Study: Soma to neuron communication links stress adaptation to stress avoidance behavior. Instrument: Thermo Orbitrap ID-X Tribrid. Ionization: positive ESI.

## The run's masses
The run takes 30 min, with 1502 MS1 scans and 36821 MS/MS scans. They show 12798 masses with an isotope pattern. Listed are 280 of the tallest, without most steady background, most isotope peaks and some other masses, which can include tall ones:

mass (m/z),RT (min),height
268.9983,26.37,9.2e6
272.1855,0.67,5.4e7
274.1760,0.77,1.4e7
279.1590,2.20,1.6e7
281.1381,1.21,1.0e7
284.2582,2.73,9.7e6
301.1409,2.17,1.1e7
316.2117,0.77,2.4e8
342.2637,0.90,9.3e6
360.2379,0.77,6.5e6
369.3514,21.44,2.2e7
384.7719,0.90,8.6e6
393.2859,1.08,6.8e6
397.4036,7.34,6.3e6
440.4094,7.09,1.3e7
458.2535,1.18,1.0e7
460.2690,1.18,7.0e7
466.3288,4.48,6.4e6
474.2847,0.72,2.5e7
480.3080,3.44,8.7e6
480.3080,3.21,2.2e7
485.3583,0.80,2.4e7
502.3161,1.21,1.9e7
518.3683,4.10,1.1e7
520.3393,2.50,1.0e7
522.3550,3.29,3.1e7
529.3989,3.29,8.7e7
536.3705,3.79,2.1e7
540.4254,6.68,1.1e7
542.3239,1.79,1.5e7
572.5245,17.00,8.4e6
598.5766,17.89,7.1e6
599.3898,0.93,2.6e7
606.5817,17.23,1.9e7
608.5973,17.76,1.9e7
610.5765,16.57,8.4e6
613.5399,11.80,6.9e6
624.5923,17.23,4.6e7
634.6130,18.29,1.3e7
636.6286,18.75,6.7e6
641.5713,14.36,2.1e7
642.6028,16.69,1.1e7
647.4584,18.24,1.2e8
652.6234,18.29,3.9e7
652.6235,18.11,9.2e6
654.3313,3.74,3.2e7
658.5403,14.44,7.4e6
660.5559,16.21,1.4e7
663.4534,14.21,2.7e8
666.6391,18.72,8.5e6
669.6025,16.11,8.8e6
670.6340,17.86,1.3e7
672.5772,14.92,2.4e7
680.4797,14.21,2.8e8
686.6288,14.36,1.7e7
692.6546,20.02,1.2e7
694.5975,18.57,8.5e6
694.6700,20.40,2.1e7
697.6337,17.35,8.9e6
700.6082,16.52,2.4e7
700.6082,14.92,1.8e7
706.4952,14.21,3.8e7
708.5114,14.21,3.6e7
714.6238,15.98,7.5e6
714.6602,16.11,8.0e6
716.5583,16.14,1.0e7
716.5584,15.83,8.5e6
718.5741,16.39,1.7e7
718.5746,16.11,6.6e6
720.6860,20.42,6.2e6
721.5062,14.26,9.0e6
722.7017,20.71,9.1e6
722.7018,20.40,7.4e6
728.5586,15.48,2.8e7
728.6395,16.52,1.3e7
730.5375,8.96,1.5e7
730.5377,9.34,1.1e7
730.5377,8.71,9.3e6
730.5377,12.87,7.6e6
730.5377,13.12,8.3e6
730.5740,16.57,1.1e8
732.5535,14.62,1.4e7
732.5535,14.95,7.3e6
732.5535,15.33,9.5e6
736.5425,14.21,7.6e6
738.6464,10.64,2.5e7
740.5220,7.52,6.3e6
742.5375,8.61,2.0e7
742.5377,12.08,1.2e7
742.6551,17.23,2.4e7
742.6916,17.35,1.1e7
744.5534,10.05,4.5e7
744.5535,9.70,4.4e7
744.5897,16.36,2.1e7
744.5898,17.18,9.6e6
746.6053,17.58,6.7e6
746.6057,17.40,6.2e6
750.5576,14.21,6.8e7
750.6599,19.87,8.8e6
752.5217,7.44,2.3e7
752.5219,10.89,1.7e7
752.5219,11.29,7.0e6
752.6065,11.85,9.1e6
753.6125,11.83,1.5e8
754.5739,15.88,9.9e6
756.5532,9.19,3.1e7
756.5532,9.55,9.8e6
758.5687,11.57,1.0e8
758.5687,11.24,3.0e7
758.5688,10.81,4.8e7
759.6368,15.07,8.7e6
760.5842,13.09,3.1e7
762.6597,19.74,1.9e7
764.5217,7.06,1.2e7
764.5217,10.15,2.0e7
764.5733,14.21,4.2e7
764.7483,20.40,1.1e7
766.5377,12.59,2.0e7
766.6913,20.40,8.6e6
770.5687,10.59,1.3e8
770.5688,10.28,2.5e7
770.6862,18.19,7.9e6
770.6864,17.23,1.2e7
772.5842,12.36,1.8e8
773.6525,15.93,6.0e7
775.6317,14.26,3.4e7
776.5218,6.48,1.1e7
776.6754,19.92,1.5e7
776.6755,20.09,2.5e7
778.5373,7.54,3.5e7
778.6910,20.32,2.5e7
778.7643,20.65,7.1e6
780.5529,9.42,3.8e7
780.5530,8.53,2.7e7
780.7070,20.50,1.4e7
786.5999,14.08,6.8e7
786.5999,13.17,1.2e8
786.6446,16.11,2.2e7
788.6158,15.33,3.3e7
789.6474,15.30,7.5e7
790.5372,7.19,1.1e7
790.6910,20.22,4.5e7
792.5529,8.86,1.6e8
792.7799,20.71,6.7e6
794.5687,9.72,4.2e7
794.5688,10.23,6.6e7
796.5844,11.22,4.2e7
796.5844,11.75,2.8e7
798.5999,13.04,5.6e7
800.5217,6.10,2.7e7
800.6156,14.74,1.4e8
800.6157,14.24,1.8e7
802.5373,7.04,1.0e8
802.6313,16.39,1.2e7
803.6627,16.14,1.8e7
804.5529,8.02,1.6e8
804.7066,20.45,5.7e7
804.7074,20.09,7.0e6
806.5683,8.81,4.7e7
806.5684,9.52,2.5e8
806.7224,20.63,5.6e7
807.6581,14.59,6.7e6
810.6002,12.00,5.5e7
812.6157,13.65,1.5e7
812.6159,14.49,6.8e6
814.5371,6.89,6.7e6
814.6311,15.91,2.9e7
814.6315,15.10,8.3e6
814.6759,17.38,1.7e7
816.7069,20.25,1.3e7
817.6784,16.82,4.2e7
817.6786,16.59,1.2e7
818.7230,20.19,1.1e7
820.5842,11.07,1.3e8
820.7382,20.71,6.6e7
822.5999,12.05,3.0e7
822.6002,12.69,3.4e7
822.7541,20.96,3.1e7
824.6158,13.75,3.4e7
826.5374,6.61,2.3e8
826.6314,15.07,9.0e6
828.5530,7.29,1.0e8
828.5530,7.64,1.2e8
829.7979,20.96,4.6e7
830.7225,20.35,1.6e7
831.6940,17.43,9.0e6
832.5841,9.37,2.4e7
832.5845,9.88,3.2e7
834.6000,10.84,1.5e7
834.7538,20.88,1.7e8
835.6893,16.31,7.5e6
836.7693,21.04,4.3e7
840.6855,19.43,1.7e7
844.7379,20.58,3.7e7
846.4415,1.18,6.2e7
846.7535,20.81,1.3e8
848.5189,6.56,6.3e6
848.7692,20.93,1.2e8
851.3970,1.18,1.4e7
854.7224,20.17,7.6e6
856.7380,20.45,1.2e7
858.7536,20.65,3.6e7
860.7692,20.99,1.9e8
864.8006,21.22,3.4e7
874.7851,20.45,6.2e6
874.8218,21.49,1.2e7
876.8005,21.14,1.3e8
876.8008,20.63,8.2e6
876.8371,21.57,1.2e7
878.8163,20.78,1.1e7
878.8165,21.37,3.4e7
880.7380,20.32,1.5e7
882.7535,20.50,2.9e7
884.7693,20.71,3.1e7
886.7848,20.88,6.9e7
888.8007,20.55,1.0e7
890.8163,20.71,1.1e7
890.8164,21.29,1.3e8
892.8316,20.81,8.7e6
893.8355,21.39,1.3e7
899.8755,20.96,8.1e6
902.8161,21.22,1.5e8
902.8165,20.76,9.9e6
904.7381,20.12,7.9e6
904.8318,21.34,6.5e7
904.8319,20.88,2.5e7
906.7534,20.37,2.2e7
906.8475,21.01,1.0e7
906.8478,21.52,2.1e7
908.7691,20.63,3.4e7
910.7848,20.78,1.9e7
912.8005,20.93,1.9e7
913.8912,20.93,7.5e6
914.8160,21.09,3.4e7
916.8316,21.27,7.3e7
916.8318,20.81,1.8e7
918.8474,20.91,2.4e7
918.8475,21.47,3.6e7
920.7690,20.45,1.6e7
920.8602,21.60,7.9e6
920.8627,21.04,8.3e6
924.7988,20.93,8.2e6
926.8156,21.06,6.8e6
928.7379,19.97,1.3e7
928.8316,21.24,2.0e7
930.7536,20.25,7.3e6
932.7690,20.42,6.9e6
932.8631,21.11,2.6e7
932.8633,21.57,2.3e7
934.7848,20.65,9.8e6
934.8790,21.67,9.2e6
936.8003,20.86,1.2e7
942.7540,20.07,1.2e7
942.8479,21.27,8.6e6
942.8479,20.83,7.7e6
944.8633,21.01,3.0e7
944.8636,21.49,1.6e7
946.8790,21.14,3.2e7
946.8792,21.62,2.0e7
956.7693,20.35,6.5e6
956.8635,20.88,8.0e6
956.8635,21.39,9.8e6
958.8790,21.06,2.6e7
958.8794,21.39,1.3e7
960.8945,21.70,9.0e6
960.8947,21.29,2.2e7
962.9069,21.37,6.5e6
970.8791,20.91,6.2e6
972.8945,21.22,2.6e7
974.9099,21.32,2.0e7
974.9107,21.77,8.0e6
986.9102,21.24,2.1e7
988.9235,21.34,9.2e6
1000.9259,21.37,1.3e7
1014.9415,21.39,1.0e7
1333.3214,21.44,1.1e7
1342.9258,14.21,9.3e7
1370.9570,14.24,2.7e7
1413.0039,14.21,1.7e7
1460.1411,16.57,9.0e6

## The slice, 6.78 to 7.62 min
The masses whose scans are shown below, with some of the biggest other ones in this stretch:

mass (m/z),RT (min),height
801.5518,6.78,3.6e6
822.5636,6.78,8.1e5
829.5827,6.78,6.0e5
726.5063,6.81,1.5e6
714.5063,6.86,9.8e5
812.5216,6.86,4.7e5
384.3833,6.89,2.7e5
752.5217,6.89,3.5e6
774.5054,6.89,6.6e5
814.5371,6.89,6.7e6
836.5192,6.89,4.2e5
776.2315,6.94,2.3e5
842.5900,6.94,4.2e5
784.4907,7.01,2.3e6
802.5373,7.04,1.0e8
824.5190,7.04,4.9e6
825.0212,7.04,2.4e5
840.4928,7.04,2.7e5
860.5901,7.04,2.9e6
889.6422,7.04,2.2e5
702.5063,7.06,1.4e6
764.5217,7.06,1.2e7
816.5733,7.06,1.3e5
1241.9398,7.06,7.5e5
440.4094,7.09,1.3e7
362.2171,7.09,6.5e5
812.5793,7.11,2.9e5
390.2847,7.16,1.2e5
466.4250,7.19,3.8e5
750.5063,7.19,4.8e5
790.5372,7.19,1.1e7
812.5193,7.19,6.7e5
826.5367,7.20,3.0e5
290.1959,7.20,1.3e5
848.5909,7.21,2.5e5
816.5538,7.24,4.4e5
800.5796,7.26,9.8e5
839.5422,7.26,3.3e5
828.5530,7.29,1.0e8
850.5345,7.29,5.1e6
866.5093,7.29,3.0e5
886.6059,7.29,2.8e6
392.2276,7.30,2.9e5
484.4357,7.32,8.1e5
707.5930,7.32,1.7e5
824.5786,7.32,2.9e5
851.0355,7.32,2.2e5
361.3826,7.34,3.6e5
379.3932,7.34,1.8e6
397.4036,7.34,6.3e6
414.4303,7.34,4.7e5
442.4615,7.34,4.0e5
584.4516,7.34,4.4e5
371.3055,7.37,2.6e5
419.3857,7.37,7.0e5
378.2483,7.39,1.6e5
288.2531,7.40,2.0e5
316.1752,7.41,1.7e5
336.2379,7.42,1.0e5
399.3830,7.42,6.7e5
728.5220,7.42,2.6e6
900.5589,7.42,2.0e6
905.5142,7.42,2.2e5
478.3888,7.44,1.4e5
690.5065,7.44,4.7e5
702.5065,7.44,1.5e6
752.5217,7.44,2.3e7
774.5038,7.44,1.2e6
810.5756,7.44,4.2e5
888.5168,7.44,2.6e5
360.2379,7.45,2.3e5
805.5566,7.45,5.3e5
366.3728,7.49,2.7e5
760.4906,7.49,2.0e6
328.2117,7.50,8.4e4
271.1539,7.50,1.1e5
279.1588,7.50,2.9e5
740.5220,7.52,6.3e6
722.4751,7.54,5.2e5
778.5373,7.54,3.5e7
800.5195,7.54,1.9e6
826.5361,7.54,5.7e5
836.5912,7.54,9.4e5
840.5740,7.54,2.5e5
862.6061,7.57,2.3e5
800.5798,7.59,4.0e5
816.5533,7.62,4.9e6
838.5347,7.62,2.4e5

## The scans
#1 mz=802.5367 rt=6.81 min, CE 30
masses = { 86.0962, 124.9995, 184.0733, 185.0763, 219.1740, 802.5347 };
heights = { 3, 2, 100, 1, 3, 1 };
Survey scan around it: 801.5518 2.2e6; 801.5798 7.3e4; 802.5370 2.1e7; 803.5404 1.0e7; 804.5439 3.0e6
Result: Level 3: PC 38:8 | C46H76NO8P | [M+H]+.

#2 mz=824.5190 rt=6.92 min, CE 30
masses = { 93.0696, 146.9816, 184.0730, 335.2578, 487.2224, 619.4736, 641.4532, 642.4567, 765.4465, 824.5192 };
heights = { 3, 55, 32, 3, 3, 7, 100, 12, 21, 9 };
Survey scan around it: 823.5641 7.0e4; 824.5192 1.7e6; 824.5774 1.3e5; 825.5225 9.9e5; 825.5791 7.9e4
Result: Elutes with scan 1, and the two masses fit one molecule, C46H76NO8P, as [M+H]+ there and [M+Na]+ here. The ion is then C46H76NNaO8P+.

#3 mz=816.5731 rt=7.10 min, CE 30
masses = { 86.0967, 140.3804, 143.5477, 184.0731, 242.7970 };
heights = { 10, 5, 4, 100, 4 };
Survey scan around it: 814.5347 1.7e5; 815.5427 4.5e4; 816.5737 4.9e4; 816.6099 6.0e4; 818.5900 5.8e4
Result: Best ion formula, uncertain: C44H83NO10P+. This ion alone may not settle the call. (p = 0.69) The spectrum may be mixed.

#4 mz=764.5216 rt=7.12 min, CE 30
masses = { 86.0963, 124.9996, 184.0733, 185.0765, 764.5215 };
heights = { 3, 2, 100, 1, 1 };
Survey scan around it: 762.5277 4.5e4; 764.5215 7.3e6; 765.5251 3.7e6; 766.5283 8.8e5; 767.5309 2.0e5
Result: Best ion formula, uncertain: C43H75NO8P+.

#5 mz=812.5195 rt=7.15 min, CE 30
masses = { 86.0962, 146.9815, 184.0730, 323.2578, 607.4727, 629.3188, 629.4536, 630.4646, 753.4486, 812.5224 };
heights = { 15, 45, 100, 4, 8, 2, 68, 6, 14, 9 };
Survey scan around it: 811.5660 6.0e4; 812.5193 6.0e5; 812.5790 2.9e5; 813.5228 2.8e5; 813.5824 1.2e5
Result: Ion formula C45H76NNaO8P+; adduct and structure open. (p = 0.98) Likely class: Glycerophospholipids.

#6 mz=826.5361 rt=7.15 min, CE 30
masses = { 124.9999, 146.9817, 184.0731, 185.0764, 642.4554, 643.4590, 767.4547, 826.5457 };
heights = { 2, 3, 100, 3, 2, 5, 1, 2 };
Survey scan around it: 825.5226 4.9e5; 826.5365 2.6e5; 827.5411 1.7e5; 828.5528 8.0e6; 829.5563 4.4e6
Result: [M+H]+ of PC 40:10, C48H76NO8P. (p = 0.99)

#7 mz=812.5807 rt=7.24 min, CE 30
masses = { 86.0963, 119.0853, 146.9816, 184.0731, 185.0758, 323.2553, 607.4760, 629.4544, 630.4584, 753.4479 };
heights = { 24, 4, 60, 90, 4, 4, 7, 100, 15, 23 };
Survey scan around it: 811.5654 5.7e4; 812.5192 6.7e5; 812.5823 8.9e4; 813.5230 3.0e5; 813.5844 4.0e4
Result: Best ion formula, uncertain: C45H83NO9P+. The spectrum may be mixed.

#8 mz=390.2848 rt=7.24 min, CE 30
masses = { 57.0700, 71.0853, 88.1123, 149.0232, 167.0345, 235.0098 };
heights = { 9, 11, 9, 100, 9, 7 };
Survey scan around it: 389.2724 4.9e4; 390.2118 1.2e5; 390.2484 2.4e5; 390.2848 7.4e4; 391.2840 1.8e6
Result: Best ion formula, uncertain: C20H40NO6+. This ion alone may not settle the call. (p = 0.55) The spectrum may be mixed.

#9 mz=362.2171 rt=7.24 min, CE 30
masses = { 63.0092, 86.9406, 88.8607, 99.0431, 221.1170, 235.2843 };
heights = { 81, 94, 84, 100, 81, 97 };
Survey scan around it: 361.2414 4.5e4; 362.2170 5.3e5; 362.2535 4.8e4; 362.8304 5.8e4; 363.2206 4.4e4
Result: Best ion formula, uncertain: C17H32NO7+. A better scan would help confirm this. Much of the strong signal is not assigned to this ion.

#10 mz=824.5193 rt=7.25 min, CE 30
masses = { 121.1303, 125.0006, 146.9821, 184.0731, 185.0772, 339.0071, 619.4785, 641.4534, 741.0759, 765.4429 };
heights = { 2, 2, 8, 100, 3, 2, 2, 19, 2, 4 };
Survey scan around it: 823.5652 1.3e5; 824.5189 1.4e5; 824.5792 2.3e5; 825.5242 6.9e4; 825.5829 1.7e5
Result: This mass peaks at the same time as that of scan 1, and the two masses fit one molecule, C46H76NO8P, as [M+H]+ there and [M+Na]+ here. So this ion is probably C46H76NNaO8P+.

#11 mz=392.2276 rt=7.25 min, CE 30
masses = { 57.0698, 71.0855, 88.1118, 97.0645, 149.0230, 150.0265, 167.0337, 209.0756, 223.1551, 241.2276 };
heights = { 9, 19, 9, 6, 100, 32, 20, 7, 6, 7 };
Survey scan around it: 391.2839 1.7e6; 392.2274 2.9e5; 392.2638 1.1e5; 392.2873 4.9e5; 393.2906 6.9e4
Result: Best ion formula, uncertain: C18H34NO8+. The call may need more than this one scan. (p = 0.73) The spectrum may be mixed.

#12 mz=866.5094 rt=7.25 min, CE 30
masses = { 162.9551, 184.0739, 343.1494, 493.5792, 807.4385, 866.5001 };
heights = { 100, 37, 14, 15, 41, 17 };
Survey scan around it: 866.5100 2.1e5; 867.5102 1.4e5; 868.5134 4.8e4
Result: Probably PC 40:9, C48H78NO8P, as [M+K]+. This ion alone may not settle the call. (p = 0.88)

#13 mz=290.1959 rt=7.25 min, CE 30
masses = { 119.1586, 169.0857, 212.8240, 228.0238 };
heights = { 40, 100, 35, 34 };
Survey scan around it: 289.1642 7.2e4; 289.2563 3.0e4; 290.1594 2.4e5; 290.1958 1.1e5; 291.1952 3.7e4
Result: Best ion formula, uncertain: C14H28NO5+. A better scan would help confirm this. Much of the strong signal is not assigned to this ion. The spectrum may be mixed.

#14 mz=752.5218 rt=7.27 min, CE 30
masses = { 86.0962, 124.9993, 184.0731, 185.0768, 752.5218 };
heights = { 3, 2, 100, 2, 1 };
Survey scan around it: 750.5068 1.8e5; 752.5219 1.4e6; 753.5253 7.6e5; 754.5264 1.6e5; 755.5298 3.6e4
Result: [M+H]+ of PC 34:5, C42H74NO8P. (p = 0.99)

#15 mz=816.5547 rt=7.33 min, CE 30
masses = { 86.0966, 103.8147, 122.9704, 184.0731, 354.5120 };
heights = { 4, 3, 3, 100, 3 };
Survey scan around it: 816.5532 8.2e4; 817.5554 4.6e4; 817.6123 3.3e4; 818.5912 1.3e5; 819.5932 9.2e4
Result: Best ion formula, uncertain: C47H79NO8P+.

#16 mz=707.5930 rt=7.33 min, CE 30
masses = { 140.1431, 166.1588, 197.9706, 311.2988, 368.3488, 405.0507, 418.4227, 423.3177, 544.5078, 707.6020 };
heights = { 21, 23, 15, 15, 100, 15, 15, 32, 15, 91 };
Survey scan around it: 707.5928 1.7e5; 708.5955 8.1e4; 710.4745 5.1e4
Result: Fragments with one fitting formula: 166.1588 C11H20N+, 140.1431 C9H18N+. No confident formula. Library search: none.

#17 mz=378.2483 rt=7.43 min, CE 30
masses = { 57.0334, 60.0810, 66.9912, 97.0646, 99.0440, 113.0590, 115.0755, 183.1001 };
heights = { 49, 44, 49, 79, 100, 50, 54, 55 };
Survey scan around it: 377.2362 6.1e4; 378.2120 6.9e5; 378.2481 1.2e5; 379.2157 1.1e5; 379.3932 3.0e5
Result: Ion formula C18H36NO7+; adduct and structure open. (p = 0.90)

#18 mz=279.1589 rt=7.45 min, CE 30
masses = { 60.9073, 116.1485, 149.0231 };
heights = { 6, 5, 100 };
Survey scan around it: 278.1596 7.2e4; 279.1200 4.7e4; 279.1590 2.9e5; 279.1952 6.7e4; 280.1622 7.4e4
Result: Ion formula C16H23O4+; adduct and structure open. (p = 0.98).
Structure candidates for C16H22O4 [M+H]+, most likely first:
Dibutyl phthalate, CCCCOC(=O)c1ccccc1C(=O)OCCCC 0.26
Diisobutyl phthalate, CC(C)COC(=O)c1ccccc1C(=O)OCC(C)C 0.07
Octyl hydrogen phthalate, CCCCCCCCOC(=O)c1ccccc1C(=O)O 0.05
something else 0.62

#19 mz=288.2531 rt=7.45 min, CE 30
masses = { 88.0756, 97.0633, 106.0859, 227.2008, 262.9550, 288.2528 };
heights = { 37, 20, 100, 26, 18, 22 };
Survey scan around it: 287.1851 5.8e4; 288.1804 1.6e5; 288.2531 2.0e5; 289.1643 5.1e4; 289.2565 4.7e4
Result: [M+H]+ of C16H33NO3: Lauryl diethanolamide, CCCCCCCCCCCC(=O)N(CCO)CCO, or an isomer much like it. (p = 0.97). Likely class: Fatty Acyls.
Structure candidates for C16H33NO3 [M+H]+, most likely first:
Lauryl diethanolamide, CCCCCCCCCCCC(=O)N(CCO)CCO 0.16
something else 0.84

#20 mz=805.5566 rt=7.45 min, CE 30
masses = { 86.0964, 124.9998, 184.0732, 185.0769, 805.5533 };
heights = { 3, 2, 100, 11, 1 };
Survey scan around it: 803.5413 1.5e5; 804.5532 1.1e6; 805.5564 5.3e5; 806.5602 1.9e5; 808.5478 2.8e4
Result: [M+H]+ of PC 38:7, C46H78NO8P. The selected precursor is its M+1 isotope peak. (p = 0.93)

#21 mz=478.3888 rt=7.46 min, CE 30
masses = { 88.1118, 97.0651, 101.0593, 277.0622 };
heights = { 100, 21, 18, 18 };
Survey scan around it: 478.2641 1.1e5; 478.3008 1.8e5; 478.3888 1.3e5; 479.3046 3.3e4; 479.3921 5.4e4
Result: Ion formula C29H52NO4+; adduct and structure open. (p = 0.90)

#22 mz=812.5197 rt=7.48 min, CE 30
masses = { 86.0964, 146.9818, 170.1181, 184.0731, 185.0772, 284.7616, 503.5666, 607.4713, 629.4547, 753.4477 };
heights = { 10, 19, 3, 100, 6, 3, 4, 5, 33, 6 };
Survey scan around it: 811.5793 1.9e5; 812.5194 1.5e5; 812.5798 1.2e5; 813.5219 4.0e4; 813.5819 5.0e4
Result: Ion formula C45H76NNaO8P+; adduct and structure open. (p = 0.98) Likely class: Glycerophospholipids.

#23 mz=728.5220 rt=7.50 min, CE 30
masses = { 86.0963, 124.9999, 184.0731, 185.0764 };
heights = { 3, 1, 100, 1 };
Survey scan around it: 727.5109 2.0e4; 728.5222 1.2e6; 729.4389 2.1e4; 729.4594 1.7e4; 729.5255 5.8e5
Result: [M+H]+ of PC 32:3, C40H74NO8P. (p = 0.97)

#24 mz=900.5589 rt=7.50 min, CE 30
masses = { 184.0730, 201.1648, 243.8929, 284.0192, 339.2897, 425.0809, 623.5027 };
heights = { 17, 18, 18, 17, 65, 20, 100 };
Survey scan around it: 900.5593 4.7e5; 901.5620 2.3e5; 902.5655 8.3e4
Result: Fragments are those of a phosphatidylinositol. Mass fits PI 38:6, C47H79O13P, as [M+NH4]+.

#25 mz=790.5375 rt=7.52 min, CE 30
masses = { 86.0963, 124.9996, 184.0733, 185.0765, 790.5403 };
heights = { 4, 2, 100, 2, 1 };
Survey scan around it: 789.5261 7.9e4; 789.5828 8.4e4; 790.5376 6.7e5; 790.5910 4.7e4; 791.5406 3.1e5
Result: Best ion formula, uncertain: C45H77NO8P+.

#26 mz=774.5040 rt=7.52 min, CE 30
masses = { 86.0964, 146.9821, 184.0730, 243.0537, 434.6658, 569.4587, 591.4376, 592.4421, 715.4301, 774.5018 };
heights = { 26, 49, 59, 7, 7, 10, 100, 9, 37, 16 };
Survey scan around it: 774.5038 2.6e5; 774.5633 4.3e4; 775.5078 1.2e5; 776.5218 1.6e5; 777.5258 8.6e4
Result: This mass peaks at the same time as that of scan 14, and the two masses fit one molecule, C42H74NO8P, as [M+H]+ there and [M+Na]+ here. So this ion is probably C42H74NNaO8P+.

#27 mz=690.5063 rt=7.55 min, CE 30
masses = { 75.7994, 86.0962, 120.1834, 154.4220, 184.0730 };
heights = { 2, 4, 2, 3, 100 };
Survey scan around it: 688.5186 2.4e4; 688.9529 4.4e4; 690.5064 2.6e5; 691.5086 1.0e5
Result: Ion formula C37H73NO8P+; adduct and structure open. (p = 0.99)

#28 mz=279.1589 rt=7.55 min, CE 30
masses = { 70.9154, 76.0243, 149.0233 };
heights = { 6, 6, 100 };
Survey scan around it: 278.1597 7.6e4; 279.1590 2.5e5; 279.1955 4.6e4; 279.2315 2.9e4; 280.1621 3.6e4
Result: Ion formula C16H23O4+; adduct and structure open. (p = 1.00). Likely class: Benzene and substituted derivatives.
Structure candidates for C16H22O4 [M+H]+, most likely first:
Dibutyl phthalate, CCCCOC(=O)c1ccccc1C(=O)OCCCC 0.26
Diisobutyl phthalate, CC(C)COC(=O)c1ccccc1C(=O)OCC(C)C 0.06
Octyl hydrogen phthalate, CCCCCCCCOC(=O)c1ccccc1C(=O)O 0.05
something else 0.63

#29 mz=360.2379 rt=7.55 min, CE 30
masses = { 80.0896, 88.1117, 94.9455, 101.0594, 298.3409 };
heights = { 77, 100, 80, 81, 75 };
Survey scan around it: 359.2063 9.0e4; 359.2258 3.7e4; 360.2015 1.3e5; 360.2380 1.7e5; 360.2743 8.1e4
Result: Best ion formula, uncertain: C18H34NO6+. A better scan would help confirm this. Much of the strong signal is not assigned to this ion. The spectrum may be mixed.

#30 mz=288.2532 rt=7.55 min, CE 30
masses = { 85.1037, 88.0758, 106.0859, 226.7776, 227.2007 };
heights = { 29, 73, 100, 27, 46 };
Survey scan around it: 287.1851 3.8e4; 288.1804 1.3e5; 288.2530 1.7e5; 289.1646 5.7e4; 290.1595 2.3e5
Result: [M+H]+ of C16H33NO3: Lauryl diethanolamide, CCCCCCCCCCCC(=O)N(CCO)CCO, or an isomer much like it. (p = 0.97). Likely class: Fatty Acyls.
Structure candidates for C16H33NO3 [M+H]+, most likely first:
Lauryl diethanolamide, CCCCCCCCCCCC(=O)N(CCO)CCO 0.16
something else 0.84

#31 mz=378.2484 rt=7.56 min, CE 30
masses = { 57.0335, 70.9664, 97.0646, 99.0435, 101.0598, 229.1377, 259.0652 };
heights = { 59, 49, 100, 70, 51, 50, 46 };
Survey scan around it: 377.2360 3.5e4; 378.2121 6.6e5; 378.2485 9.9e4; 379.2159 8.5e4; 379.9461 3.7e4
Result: Ion formula C18H36NO7+; adduct and structure open. (p = 0.92)

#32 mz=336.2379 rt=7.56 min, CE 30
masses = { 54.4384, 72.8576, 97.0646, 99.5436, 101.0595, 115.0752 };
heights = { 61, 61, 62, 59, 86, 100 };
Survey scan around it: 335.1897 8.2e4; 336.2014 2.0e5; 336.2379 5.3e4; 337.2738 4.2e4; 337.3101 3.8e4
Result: Ion formula C16H34NO6+; adduct and structure open. (p = 0.99) The spectrum may be mixed.

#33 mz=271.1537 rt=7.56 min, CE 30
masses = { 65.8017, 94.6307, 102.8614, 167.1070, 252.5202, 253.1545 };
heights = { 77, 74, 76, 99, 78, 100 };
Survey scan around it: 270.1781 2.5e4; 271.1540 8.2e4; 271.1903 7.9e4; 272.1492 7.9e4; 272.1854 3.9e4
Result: Best ion formula, uncertain: C14H23O5+. This ion alone may not settle the call. Much of the strong signal is not assigned to this ion. The spectrum may be mixed.

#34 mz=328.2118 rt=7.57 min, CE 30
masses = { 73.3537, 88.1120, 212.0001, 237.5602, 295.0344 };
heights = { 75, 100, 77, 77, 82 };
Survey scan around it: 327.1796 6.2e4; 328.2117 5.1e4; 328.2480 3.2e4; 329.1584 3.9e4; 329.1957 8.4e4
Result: Best ion formula, uncertain: C17H30NO5+. A better scan would help confirm this. Much of the strong signal is not assigned to this ion. The spectrum may be mixed.

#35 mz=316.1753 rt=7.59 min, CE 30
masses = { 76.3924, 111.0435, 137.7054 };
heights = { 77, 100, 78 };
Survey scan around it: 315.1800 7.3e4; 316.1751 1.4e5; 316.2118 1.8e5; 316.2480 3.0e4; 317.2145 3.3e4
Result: Best ion formula, uncertain: C15H26NO6+. A better scan would help confirm this. The spectrum may be mixed.

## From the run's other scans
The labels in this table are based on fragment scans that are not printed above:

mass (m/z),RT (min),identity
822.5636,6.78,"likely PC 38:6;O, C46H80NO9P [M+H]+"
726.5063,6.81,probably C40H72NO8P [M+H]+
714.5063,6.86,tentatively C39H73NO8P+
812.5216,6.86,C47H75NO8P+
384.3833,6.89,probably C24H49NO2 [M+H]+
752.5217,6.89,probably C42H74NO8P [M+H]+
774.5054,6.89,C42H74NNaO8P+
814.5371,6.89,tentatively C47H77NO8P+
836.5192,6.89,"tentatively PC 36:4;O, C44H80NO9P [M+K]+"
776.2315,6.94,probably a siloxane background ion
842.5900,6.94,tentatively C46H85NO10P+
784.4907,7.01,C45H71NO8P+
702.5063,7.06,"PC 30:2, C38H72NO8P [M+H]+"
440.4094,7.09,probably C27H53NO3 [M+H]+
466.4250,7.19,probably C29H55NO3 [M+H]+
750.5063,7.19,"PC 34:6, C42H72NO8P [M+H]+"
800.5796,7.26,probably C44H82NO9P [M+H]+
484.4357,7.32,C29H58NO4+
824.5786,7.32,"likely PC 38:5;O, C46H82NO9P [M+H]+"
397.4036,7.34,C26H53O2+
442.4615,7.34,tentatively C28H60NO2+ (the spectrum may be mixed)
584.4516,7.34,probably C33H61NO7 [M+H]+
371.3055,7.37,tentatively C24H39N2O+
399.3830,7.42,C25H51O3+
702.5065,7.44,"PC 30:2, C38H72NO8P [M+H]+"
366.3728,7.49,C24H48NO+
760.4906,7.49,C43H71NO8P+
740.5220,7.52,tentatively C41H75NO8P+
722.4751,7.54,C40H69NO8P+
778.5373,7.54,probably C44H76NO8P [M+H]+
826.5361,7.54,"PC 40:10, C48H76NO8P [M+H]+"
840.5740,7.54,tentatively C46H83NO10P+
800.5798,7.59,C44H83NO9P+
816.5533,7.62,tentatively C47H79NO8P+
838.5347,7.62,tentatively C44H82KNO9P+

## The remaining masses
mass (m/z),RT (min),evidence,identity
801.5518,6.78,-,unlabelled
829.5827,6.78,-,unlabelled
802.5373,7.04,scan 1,"PC 38:8, C46H76NO8P [M+H]+"
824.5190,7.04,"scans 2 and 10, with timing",probably [M+Na]+ of the molecule that gives 802.5373 (PC 38:8)
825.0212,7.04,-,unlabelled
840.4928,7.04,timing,probably [M+K]+ of the molecule that gives 802.5373 (PC 38:8)
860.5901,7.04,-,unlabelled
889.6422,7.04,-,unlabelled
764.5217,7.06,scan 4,tentatively C43H75NO8P+
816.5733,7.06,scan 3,tentatively C44H83NO10P+ (the spectrum may be mixed)
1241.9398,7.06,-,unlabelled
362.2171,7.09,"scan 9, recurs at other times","tentatively C17H32NO7+ (the spectrum may be mixed) (perhaps background, or a peak's tail)"
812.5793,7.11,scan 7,tentatively C45H83NO9P+ (the spectrum may be mixed)
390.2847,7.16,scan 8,tentatively C20H40NO6+ (the spectrum may be mixed)
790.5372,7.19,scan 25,tentatively C45H77NO8P+
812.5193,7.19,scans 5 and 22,C45H76NNaO8P+
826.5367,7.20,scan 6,"PC 40:10, C48H76NO8P [M+H]+"
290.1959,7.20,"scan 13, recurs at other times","tentatively C14H28NO5+ (the spectrum may be mixed) (perhaps background, or a peak's tail)"
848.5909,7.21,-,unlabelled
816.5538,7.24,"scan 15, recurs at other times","tentatively C47H79NO8P+ (perhaps background, or a peak's tail)"
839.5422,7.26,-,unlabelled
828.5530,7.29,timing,probably [M+H]+ of the molecule that gives 866.5093 (likely PC 40:9)
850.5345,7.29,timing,probably [M+Na]+ of the molecule that gives 866.5093 (likely PC 40:9)
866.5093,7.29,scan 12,"likely PC 40:9, C48H78NO8P [M+K]+"
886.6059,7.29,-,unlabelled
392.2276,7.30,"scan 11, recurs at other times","tentatively C18H34NO8+ (the spectrum may be mixed) (perhaps background, or a peak's tail)"
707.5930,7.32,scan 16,unlabelled
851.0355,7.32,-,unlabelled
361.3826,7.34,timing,probably [M+H-2H2O]+ of the molecule that gives 397.4036 (C26H52O2)
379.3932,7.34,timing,probably [M+H-H2O]+ of the molecule that gives 397.4036 (C26H52O2)
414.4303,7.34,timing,probably [M+NH4]+ of the molecule that gives 397.4036 (C26H52O2)
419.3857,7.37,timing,probably [M+Na]+ of the molecule that gives 397.4036 (C26H52O2)
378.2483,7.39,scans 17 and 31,C18H36NO7+
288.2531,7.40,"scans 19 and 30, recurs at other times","Lauryl diethanolamide or an isomer, C16H33NO3 [M+H]+, usually a lab contaminant (perhaps background, or a peak's tail)"
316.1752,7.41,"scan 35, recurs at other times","tentatively C15H26NO6+ (the spectrum may be mixed) (perhaps background, or a peak's tail)"
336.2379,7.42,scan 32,C16H34NO6+ (the spectrum may be mixed)
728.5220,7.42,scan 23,"PC 32:3, C40H74NO8P [M+H]+"
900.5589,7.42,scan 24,"PI 38:6, C47H79O13P [M+NH4]+"
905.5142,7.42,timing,probably [M+Na]+ of the molecule that gives 900.5589 (PI 38:6)
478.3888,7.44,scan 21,C29H52NO4+
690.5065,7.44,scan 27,C37H73NO8P+
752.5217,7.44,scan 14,"PC 34:5, C42H74NO8P [M+H]+"
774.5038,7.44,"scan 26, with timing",probably [M+Na]+ of the molecule that gives 752.5217 (PC 34:5)
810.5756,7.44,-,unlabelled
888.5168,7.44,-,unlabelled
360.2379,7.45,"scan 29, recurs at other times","tentatively C18H34NO6+ (the spectrum may be mixed) (perhaps background, or a peak's tail)"
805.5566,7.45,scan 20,perhaps an isotope peak of C46H79NO8P+
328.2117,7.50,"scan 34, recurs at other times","tentatively C17H30NO5+ (the spectrum may be mixed) (perhaps background, or a peak's tail)"
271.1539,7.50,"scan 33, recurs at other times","tentatively C14H23O5+ (the spectrum may be mixed) (perhaps background, or a peak's tail)"
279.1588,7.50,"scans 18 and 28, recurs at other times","C16H23O4+ (perhaps background, or a peak's tail)"
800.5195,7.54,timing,probably [M+Na]+ of the molecule that gives 778.5373 (C44H76NO8P)
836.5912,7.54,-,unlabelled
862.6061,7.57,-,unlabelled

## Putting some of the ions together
- At 7.04 min, 3 masses probably come from one molecule, PC 38:8 (C46H76NO8P): 802.5373 [M+H]+, 824.5190 [M+Na]+ and 840.4928 [M+K]+.
- At 7.29 min, 3 masses probably come from one molecule, likely PC 40:9 (C48H78NO8P): 866.5093 [M+K]+, 828.5530 [M+H]+ and 850.5345 [M+Na]+.
- At 7.34 min, 5 masses probably come from one molecule, C26H52O2: 397.4036 [M+H]+, 419.3857 [M+Na]+, 414.4303 [M+NH4]+, 379.3932 [M+H-H2O]+ and 361.3826 [M+H-2H2O]+.
- At 7.42 min, 2 masses probably come from one molecule, PI 38:6 (C47H79O13P): 900.5589 [M+NH4]+ and 905.5142 [M+Na]+.
- At 7.44 min, 2 masses probably come from one molecule, PC 34:5 (C42H74NO8P): 752.5217 [M+H]+ and 774.5038 [M+Na]+.
- At 7.54 min, 2 masses probably come from one molecule, C44H76NO8P: 778.5373 [M+H]+ and 800.5195 [M+Na]+.